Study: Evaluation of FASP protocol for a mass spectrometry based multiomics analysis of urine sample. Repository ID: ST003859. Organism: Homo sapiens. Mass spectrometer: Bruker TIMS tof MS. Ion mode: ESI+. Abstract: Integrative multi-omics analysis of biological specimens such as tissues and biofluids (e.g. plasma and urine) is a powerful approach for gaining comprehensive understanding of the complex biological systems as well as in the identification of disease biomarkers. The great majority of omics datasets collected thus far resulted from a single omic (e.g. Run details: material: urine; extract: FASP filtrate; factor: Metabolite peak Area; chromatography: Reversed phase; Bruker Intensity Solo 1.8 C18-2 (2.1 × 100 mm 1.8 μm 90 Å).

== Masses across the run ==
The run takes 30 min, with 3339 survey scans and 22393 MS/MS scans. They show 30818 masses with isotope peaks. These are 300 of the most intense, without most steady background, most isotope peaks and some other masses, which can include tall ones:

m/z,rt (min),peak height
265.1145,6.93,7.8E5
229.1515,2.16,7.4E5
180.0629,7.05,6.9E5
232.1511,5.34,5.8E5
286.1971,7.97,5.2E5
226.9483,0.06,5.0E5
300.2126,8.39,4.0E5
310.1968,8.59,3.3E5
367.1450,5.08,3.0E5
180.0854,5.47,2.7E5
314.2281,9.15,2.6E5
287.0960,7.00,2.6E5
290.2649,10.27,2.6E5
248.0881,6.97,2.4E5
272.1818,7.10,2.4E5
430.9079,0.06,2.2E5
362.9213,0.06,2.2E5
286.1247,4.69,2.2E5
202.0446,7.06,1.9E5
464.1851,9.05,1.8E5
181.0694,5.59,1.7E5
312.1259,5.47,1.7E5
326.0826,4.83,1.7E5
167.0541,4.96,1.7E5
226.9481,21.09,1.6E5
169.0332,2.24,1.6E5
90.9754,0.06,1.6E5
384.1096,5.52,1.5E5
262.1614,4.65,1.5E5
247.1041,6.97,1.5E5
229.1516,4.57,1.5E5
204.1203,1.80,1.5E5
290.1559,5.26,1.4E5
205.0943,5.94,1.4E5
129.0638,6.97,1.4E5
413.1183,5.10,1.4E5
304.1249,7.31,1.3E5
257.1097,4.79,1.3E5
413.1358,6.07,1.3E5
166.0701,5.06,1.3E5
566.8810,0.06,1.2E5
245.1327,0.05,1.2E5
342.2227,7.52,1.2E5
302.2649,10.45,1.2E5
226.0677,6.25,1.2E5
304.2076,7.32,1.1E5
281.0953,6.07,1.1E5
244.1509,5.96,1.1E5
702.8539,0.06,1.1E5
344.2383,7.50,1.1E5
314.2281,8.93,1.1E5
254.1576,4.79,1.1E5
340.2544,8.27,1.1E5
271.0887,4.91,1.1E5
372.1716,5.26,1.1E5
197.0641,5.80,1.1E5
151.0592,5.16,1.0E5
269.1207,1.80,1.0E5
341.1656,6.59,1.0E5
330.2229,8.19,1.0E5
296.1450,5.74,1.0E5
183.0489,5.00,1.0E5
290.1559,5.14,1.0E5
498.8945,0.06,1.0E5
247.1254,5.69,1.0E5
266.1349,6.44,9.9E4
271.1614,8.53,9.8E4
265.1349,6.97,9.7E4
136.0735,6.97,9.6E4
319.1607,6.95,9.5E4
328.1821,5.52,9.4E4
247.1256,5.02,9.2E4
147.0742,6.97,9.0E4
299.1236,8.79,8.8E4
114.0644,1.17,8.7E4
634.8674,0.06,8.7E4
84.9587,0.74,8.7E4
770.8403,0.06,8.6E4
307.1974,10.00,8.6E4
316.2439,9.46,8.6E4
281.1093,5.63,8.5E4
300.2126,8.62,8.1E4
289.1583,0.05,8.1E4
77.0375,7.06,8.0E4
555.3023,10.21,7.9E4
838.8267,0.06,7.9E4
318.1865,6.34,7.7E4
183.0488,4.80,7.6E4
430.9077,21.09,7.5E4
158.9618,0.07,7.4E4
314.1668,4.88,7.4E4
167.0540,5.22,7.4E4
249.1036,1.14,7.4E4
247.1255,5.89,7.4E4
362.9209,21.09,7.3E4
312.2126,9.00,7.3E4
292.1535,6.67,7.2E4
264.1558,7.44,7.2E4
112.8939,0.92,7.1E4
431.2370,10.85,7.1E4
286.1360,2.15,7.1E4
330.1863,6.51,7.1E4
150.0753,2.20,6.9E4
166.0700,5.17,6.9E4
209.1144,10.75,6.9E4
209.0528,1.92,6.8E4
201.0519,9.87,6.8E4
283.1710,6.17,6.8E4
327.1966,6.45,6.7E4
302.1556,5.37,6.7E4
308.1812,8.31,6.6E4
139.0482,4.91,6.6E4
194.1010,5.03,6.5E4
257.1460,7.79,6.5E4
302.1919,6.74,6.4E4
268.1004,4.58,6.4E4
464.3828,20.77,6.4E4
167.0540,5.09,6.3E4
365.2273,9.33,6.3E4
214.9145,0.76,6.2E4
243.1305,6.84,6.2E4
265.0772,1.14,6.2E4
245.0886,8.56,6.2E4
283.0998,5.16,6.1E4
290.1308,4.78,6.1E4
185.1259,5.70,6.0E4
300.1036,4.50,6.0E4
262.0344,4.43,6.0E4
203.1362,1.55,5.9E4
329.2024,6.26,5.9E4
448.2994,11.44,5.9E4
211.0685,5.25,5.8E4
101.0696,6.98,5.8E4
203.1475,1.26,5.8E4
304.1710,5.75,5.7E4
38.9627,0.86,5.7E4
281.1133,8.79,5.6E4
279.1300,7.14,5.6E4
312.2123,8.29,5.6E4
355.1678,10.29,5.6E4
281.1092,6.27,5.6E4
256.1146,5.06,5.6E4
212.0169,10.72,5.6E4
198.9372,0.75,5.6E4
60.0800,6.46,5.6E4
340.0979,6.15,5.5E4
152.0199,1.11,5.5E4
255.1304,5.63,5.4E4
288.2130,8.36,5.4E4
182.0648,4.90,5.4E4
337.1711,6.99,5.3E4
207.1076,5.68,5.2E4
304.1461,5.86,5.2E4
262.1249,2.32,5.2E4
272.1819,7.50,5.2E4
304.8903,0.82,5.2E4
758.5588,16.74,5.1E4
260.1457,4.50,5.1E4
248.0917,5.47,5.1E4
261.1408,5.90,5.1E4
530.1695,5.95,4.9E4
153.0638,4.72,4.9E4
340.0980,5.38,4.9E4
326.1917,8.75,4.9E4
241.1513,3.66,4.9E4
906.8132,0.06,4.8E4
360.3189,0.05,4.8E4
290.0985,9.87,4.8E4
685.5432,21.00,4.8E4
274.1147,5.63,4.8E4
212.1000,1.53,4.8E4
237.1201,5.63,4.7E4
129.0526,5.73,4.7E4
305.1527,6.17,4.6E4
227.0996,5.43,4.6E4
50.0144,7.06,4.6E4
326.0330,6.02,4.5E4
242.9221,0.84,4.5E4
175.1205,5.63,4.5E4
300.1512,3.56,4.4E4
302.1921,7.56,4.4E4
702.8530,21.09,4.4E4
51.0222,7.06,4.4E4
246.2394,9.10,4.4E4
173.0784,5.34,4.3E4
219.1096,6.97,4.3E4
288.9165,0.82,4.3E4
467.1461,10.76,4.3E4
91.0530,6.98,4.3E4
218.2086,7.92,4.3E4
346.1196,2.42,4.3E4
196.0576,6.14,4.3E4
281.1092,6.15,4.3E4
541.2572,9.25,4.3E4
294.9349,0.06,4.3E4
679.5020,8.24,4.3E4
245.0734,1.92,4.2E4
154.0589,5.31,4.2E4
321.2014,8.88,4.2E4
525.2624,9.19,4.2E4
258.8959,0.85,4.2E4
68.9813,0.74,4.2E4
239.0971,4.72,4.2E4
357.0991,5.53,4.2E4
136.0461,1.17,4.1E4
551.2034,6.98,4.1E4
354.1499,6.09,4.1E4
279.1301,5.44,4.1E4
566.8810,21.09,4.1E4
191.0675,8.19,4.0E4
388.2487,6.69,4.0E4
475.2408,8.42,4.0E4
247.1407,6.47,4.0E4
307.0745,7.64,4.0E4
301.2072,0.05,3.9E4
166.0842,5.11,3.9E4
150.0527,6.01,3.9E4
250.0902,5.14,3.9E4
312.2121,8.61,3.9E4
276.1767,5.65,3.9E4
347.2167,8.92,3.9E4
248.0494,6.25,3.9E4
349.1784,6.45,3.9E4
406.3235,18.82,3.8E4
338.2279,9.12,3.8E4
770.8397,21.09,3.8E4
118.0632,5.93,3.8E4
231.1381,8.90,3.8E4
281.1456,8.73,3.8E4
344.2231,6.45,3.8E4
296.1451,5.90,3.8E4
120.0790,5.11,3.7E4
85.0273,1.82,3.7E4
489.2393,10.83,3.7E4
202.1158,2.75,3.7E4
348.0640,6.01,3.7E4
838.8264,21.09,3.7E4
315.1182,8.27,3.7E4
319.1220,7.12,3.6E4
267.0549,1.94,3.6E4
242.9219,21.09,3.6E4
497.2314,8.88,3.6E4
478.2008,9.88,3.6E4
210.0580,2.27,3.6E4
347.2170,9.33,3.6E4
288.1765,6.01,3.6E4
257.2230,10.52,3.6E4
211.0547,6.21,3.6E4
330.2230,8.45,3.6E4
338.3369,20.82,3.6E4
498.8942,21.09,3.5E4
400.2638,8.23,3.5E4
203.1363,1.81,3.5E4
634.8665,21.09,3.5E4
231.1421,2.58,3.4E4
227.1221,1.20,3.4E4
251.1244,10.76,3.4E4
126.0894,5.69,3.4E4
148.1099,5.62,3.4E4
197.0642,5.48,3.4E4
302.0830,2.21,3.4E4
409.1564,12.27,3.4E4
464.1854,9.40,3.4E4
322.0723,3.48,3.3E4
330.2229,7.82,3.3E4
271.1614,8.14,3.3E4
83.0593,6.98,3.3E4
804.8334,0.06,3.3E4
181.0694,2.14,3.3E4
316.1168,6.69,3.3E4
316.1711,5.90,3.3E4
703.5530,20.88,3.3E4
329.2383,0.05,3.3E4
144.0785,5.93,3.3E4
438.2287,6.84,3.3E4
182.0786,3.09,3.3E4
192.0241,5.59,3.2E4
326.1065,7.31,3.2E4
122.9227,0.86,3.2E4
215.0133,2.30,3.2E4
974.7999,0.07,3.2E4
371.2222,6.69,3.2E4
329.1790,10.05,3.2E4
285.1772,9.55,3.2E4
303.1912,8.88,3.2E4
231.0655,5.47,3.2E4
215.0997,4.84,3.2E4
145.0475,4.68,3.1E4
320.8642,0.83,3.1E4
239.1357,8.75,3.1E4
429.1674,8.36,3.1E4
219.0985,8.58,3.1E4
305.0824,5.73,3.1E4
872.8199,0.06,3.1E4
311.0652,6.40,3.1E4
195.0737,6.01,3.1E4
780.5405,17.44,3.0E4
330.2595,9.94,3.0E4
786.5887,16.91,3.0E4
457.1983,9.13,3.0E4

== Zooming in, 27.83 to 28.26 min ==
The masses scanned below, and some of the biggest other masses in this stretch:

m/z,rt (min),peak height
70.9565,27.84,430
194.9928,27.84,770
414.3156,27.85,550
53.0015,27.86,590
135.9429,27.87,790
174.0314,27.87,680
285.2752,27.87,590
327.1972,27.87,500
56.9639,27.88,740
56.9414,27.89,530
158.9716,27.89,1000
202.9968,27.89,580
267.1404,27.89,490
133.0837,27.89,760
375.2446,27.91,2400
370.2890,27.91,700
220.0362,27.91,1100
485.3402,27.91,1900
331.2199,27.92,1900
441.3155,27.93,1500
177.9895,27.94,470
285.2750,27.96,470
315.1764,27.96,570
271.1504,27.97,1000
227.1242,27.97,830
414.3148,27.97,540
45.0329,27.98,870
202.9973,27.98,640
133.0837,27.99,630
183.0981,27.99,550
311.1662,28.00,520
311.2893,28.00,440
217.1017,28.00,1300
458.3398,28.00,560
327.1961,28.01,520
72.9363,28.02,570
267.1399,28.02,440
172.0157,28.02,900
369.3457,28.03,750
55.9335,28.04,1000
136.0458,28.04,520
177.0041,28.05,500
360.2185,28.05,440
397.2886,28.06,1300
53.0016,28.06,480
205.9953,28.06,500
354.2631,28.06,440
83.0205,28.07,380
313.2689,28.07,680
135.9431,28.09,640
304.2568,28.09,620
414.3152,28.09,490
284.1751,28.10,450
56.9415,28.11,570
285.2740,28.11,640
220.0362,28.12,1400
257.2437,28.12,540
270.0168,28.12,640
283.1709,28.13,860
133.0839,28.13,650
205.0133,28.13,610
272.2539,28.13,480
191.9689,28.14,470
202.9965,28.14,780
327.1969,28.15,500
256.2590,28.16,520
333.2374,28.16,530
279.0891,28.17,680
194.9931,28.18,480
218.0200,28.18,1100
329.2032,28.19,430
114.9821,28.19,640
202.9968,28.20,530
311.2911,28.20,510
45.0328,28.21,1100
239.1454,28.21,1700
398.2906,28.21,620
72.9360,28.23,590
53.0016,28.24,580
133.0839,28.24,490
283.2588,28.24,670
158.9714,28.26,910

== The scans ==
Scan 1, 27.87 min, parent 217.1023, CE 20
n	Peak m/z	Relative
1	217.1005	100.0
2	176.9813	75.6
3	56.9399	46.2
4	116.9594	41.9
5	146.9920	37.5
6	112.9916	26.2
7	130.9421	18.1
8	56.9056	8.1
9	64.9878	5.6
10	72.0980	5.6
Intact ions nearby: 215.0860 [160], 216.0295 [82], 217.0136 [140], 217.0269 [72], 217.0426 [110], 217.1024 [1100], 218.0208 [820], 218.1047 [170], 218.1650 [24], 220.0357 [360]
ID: Reads as inorganic or metal-containing ion. This scan alone may not settle the call.

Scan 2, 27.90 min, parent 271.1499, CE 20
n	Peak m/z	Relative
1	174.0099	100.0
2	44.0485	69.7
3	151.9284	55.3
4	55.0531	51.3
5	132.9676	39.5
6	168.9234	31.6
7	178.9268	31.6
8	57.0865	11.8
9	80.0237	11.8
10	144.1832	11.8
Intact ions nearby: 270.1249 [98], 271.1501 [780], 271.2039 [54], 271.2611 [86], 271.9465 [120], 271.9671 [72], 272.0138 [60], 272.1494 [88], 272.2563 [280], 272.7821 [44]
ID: By mass alone: 55.0531 C4H7+, 44.0485 C2H6N+.

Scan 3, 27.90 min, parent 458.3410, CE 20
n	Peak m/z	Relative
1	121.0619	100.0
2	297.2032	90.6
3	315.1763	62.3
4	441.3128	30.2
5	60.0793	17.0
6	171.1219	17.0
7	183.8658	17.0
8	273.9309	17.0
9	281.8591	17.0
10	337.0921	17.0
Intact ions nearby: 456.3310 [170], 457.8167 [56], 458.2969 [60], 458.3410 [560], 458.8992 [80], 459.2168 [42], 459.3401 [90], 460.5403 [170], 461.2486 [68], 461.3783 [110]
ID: Neutral losses: NH3 to 441.3128. By mass alone: 60.0793 C3H10N+.

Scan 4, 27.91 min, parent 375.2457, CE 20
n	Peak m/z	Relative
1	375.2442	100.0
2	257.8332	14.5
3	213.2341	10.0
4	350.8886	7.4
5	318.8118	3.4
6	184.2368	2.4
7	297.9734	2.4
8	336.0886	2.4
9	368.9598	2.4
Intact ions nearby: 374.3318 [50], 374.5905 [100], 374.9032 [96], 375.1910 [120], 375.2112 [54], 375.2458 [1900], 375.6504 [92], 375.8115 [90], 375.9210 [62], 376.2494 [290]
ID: Tentative composition C21H36NaO4+. This ion alone may not settle the call.

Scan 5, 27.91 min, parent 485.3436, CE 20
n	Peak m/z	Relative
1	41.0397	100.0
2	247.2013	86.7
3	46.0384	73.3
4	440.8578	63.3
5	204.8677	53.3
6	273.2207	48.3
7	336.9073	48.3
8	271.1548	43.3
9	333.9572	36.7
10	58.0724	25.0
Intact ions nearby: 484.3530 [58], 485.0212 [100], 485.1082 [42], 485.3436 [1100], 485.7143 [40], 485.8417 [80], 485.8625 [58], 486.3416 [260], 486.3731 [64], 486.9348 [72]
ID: By mass alone: 41.0397 C3H5+.

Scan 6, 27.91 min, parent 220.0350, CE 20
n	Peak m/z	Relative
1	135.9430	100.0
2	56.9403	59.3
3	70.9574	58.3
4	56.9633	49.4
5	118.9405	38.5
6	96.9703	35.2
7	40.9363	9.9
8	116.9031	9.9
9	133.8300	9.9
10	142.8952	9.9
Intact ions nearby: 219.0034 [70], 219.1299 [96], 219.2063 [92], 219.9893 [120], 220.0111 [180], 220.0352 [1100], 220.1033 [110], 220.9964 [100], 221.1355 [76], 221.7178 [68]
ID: Reads as inorganic or metal-containing ion.

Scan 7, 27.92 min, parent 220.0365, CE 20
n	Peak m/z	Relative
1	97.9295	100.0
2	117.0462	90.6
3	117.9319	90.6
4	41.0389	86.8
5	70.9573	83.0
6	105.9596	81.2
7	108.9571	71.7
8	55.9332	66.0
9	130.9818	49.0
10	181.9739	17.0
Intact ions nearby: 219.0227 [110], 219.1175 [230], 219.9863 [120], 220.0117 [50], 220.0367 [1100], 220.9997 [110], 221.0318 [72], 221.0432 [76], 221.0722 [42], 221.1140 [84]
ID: Reads as inorganic or metal-containing ion.

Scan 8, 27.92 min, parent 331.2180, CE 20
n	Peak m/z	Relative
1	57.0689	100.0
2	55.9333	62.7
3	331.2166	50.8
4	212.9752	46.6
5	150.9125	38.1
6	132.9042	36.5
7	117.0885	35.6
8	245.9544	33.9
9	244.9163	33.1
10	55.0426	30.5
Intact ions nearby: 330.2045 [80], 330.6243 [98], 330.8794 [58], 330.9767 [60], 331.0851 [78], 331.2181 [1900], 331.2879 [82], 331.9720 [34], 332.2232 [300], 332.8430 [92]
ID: By mass alone: 57.0689 C4H9+.

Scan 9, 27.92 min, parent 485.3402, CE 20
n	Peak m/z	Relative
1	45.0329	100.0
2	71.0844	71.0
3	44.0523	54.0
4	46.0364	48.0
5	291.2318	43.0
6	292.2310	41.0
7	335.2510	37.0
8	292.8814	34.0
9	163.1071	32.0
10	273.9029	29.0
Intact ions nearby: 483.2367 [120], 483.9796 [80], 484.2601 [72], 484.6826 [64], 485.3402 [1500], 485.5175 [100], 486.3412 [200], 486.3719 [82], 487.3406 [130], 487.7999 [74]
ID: By mass alone: 71.0844 C5H11+, 45.0329 C2H5O+.

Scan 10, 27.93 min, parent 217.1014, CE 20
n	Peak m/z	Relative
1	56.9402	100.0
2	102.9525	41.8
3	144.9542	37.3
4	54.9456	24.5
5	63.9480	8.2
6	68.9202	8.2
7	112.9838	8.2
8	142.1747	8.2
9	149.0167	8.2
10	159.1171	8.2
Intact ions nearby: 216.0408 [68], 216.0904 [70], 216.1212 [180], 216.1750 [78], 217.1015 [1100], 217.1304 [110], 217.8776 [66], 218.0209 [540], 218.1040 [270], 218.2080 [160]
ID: Reads as inorganic or metal-containing ion. This scan alone may not settle the call.

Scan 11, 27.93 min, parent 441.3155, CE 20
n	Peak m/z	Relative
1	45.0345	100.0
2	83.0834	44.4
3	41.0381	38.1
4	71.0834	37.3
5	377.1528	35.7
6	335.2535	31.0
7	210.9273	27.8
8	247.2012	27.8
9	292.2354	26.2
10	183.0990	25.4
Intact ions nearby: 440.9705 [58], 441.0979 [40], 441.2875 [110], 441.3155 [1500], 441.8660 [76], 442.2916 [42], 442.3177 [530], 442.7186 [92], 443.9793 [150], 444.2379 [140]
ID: By mass alone: 83.0834 C6H11+, 71.0834 C5H11+, 45.0345 C2H5O+, 41.0381 C3H5+.

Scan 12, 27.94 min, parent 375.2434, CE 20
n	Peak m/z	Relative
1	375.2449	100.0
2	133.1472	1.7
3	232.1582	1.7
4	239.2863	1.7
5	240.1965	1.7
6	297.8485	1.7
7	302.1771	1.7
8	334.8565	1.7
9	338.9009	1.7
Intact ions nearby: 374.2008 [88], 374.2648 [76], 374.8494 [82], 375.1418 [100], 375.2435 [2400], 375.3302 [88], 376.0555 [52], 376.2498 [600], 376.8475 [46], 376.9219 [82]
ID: Tentative composition C21H36NaO4+. This ion alone may not settle the call.

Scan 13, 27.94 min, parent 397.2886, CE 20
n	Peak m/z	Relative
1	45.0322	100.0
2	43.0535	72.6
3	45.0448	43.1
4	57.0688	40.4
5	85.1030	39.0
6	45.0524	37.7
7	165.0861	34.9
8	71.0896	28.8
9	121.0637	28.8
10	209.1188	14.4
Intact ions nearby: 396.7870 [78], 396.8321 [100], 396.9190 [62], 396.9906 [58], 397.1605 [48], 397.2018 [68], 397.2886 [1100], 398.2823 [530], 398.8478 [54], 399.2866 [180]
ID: By mass alone: 57.0688 C4H9+, 45.0322 C2H5O+, 43.0535 C3H7+.

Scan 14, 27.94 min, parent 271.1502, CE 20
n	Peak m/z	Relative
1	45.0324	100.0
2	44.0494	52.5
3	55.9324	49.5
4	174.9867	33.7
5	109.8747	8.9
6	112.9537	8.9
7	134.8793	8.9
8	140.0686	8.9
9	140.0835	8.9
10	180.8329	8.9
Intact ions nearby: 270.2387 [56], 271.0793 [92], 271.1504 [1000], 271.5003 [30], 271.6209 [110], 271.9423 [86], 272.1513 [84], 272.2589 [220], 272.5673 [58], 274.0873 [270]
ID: By mass alone: 45.0324 C2H5O+, 44.0494 C2H6N+.

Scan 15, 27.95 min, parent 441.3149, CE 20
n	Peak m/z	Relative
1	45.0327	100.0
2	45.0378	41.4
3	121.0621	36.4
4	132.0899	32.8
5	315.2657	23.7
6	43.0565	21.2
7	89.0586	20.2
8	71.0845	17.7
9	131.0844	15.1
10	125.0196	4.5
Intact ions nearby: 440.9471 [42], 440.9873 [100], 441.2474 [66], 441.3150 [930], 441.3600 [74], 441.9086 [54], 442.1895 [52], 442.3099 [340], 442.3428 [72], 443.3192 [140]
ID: By mass alone: 89.0586 C4H9O2+, 71.0845 C5H11+, 45.0327 C2H5O+.

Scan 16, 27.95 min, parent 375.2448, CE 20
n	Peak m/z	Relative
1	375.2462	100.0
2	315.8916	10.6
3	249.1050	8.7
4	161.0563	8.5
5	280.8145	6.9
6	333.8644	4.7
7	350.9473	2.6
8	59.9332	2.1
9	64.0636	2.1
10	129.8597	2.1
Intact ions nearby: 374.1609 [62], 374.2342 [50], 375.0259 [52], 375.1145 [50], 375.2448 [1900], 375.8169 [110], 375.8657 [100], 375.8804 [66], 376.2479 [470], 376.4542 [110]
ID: Tentative composition C21H36NaO4+. This ion alone may not settle the call.

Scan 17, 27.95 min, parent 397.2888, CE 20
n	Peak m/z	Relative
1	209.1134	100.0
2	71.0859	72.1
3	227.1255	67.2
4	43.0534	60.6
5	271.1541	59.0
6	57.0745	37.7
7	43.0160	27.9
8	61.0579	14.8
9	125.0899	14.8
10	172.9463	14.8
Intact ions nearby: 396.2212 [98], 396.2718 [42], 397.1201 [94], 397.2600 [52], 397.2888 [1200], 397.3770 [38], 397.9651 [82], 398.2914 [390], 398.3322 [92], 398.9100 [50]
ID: By mass alone: 71.0859 C5H11+, 43.0534 C3H7+, 43.0160 C2H3O+.

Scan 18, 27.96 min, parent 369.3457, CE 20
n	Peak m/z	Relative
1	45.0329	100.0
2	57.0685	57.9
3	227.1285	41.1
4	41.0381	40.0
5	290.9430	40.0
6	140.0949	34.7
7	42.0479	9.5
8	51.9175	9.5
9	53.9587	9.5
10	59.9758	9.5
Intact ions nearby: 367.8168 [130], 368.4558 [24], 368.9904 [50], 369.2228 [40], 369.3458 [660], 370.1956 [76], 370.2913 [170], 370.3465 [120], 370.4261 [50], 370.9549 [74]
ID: By mass alone: 57.0685 C4H9+, 45.0329 C2H5O+, 41.0381 C3H5+.

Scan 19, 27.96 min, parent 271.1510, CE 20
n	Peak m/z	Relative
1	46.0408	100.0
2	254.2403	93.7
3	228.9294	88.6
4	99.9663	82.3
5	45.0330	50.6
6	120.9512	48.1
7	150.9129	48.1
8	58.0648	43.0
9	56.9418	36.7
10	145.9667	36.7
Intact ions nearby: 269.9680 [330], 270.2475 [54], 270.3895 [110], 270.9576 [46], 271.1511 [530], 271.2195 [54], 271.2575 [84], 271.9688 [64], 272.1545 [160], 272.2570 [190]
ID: By mass alone: 58.0648 C3H8N+, 45.0330 C2H5O+.

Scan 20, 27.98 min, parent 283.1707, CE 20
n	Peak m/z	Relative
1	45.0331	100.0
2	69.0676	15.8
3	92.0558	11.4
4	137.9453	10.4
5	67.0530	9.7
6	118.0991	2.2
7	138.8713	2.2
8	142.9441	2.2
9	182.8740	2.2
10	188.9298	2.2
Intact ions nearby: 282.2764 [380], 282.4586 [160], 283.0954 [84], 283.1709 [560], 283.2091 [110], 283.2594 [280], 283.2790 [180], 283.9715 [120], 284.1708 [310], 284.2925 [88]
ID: By mass alone: 69.0676 C5H9+, 45.0331 C2H5O+. Ranked ion formulas (unconfirmed): C19H23O2+, score 0.21; C16H27O2S+, score 0.18. The spectrum may be mixed.

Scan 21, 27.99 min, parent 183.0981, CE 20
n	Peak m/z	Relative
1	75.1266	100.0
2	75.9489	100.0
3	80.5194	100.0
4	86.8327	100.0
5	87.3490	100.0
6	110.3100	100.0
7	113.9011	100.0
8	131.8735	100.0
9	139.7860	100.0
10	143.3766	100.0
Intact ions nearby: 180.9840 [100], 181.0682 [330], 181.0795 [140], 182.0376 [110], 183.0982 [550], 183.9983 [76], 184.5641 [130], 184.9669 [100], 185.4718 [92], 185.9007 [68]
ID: Tentative composition C10H15O3+. This scan alone may not settle the call. Some main peaks are unassigned, so the spectrum may be mixed.

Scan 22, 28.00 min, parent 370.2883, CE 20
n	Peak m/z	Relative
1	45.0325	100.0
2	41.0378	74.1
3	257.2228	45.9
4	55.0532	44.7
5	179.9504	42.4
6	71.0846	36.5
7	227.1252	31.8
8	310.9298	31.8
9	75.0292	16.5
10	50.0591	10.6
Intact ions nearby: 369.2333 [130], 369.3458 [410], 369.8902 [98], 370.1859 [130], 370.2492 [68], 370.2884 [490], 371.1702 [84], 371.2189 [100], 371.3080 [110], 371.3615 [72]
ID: Tentative composition C21H40NO4+. This scan alone may not settle the call.
Peak assignments: 257.2228: C19H29+; 227.1252: C12H19O4+ (loss of C9H21N); 71.0846: C5H11+; 55.0532: C4H7+; 45.0325: C2H5O+; 41.0378: C3H5+

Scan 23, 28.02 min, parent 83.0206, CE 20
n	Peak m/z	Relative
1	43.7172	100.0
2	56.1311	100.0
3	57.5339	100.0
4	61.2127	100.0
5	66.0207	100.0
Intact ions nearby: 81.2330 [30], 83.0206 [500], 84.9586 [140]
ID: The ion is CH4N2NaO+. This ion alone may not settle the call. Some main peaks are unassigned, so the spectrum may be mixed.

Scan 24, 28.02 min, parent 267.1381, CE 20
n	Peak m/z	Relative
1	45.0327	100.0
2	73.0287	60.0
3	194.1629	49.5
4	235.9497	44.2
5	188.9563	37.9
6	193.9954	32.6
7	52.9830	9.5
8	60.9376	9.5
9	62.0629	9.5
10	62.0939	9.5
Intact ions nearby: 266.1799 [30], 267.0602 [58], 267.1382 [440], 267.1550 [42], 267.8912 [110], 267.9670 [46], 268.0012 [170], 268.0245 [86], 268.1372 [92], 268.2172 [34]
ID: By mass alone: 73.0287 C3H5O2+, 45.0327 C2H5O+.

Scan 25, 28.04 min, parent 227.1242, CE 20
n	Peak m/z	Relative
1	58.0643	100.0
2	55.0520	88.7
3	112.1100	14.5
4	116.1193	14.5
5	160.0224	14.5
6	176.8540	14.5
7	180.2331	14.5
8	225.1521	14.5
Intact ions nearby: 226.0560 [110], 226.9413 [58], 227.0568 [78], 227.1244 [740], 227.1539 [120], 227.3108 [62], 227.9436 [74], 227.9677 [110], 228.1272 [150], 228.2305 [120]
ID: By mass alone: 116.1193 C5H14N3+, 58.0643 C3H8N+.

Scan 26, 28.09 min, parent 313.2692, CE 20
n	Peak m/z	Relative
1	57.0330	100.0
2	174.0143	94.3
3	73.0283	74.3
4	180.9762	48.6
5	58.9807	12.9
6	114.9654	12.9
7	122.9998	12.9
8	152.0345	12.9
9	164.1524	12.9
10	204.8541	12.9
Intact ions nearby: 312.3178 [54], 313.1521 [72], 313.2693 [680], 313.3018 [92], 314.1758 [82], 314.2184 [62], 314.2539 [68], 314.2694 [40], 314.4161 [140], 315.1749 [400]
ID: Tentative composition C19H37O3+. This scan alone may not settle the call. Some main peaks are unassigned, so the spectrum may be mixed.

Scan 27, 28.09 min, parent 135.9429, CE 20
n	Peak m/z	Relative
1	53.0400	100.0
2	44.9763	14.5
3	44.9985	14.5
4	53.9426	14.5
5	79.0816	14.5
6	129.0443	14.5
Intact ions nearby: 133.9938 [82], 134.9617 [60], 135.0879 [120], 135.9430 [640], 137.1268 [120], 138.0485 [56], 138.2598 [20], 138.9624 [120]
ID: Reads as inorganic or metal-containing ion. This scan alone may not settle the call.

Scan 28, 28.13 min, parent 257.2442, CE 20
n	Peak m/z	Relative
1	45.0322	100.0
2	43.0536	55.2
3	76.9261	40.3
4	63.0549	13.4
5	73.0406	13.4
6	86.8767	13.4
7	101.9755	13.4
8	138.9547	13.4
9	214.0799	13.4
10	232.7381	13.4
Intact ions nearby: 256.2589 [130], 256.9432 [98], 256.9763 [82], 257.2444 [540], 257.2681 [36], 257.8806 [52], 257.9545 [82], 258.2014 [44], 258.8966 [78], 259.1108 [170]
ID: Tentative composition C16H33O2+. This scan alone may not settle the call.
Peak assignments: 45.0322: C2H5O+; 43.0536: C3H7+

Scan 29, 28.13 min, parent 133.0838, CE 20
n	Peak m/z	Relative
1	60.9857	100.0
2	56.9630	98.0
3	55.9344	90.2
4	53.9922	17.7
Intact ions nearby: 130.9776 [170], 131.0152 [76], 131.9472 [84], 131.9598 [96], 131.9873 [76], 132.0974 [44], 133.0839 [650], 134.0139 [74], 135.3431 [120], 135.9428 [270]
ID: Tentative composition C6H13O3+. This scan alone may not settle the call. Some main peaks are unassigned, so the spectrum may be mixed.

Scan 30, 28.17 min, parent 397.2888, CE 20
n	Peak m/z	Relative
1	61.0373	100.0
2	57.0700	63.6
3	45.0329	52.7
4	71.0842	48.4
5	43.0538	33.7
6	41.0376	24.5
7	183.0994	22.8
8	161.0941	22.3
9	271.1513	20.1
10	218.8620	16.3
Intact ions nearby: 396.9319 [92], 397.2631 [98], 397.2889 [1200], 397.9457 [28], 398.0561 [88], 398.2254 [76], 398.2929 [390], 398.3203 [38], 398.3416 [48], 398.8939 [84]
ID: By mass alone: 71.0842 C5H11+, 57.0700 C4H9+, 45.0329 C2H5O+, 43.0538 C3H7+, 41.0376 C3H5+.

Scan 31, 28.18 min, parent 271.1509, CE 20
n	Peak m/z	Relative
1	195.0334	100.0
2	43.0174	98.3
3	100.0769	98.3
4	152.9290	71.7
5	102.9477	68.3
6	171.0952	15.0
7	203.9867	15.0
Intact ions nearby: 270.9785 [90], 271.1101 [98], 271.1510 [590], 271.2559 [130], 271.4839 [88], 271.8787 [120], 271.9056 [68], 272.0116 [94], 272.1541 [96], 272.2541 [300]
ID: By mass alone: 100.0769 C5H10NO+, 43.0174 C2H3O+. The spectrum may be mixed.

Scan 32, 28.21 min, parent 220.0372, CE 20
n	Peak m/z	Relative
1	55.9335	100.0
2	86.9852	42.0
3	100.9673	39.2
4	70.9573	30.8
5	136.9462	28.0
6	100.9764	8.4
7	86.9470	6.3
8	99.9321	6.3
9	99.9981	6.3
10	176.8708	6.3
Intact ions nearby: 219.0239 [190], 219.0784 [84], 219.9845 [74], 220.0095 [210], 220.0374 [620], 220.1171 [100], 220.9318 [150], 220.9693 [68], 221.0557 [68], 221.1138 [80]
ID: Reads as inorganic or metal-containing ion.

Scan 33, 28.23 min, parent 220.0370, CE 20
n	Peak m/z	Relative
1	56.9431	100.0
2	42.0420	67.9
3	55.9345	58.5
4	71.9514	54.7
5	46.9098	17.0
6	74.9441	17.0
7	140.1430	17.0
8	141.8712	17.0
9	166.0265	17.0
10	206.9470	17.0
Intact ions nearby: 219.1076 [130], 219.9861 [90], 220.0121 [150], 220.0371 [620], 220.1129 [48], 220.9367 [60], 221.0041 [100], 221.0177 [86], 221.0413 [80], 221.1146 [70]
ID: Reads as inorganic or metal-containing ion.

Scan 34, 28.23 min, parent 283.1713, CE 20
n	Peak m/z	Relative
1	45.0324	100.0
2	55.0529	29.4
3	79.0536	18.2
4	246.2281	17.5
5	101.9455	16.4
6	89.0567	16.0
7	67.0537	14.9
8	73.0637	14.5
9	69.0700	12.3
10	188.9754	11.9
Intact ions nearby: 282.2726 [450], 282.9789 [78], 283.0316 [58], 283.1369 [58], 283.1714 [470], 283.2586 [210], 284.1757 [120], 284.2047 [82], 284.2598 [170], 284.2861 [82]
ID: Likely formula C12H26O7 ([M+H]+, ion C12H27O7+). This scan alone may not settle the call.
Peak assignments: 79.0536: C6H7+; 73.0637: C4H9O+; 69.0700: C5H9+; 67.0537: C5H7+; 55.0529: C4H7+; 45.0324: C2H5O+
Ranked candidates for C12H26O7 [M+H]+: 0.18 Hexaethylene glycol, OCCOCCOCCOCCOCCOCCO; 0.08 OCCOCC(CCO)(COCCO)COCCO; 0.74 not listed

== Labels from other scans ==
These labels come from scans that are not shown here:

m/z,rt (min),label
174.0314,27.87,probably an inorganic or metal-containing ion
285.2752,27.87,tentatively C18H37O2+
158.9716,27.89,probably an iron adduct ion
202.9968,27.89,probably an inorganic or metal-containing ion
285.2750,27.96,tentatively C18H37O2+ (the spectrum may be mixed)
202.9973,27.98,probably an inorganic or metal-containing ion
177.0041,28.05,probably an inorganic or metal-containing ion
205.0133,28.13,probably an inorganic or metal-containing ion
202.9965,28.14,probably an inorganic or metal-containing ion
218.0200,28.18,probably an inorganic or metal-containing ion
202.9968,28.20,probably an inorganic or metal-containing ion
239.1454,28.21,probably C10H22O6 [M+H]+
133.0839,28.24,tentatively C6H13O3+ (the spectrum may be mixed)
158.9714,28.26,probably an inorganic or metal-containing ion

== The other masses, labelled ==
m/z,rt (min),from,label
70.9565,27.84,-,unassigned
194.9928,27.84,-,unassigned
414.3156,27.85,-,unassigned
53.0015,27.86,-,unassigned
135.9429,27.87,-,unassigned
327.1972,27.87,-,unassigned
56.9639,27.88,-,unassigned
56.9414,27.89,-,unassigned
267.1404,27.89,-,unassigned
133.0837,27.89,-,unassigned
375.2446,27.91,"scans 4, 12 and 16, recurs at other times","tentatively C21H36NaO4+ (perhaps background, or a peak's tail)"
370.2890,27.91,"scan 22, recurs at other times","tentatively C21H40NO4+ (perhaps background, or a peak's tail)"
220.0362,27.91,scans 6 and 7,probably an inorganic or metal-containing ion
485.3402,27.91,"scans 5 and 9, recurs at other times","unassigned (perhaps background, or a peak's tail)"
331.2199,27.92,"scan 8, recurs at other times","unassigned (perhaps background, or a peak's tail)"
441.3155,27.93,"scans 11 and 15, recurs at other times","unassigned (perhaps background, or a peak's tail)"
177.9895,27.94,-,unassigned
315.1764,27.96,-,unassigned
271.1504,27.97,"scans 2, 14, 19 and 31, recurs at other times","unassigned (perhaps background, or a peak's tail)"
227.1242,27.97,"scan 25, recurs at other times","unassigned (perhaps background, or a peak's tail)"
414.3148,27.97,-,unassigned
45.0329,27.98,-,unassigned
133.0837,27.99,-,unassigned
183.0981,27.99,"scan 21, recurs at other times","tentatively C10H15O3+ (the spectrum may be mixed) (perhaps background, or a peak's tail)"
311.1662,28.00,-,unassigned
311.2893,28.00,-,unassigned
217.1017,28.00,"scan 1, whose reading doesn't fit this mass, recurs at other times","unassigned (perhaps background, or a peak's tail)"
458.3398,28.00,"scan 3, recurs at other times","unassigned (perhaps background, or a peak's tail)"
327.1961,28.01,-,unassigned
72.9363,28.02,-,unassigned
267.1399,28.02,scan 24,unassigned
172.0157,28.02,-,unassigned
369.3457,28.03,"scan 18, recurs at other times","unassigned (perhaps background, or a peak's tail)"
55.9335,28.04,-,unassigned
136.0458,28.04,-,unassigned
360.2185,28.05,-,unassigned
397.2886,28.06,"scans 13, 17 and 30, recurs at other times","unassigned (perhaps background, or a peak's tail)"
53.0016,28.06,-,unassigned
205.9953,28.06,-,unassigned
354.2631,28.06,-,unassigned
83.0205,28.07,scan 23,probably CH4N2NaO+ (the spectrum may be mixed)
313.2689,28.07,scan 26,tentatively C19H37O3+ (the spectrum may be mixed)
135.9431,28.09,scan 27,probably an inorganic or metal-containing ion
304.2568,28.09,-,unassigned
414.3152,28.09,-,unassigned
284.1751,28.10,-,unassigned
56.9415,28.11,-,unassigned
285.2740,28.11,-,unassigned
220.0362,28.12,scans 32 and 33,probably an inorganic or metal-containing ion
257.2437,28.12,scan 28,tentatively C16H33O2+
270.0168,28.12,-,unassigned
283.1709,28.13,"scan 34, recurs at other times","probably C12H26O7 [M+H]+ (perhaps background, or a peak's tail)"
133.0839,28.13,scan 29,tentatively C6H13O3+ (the spectrum may be mixed)
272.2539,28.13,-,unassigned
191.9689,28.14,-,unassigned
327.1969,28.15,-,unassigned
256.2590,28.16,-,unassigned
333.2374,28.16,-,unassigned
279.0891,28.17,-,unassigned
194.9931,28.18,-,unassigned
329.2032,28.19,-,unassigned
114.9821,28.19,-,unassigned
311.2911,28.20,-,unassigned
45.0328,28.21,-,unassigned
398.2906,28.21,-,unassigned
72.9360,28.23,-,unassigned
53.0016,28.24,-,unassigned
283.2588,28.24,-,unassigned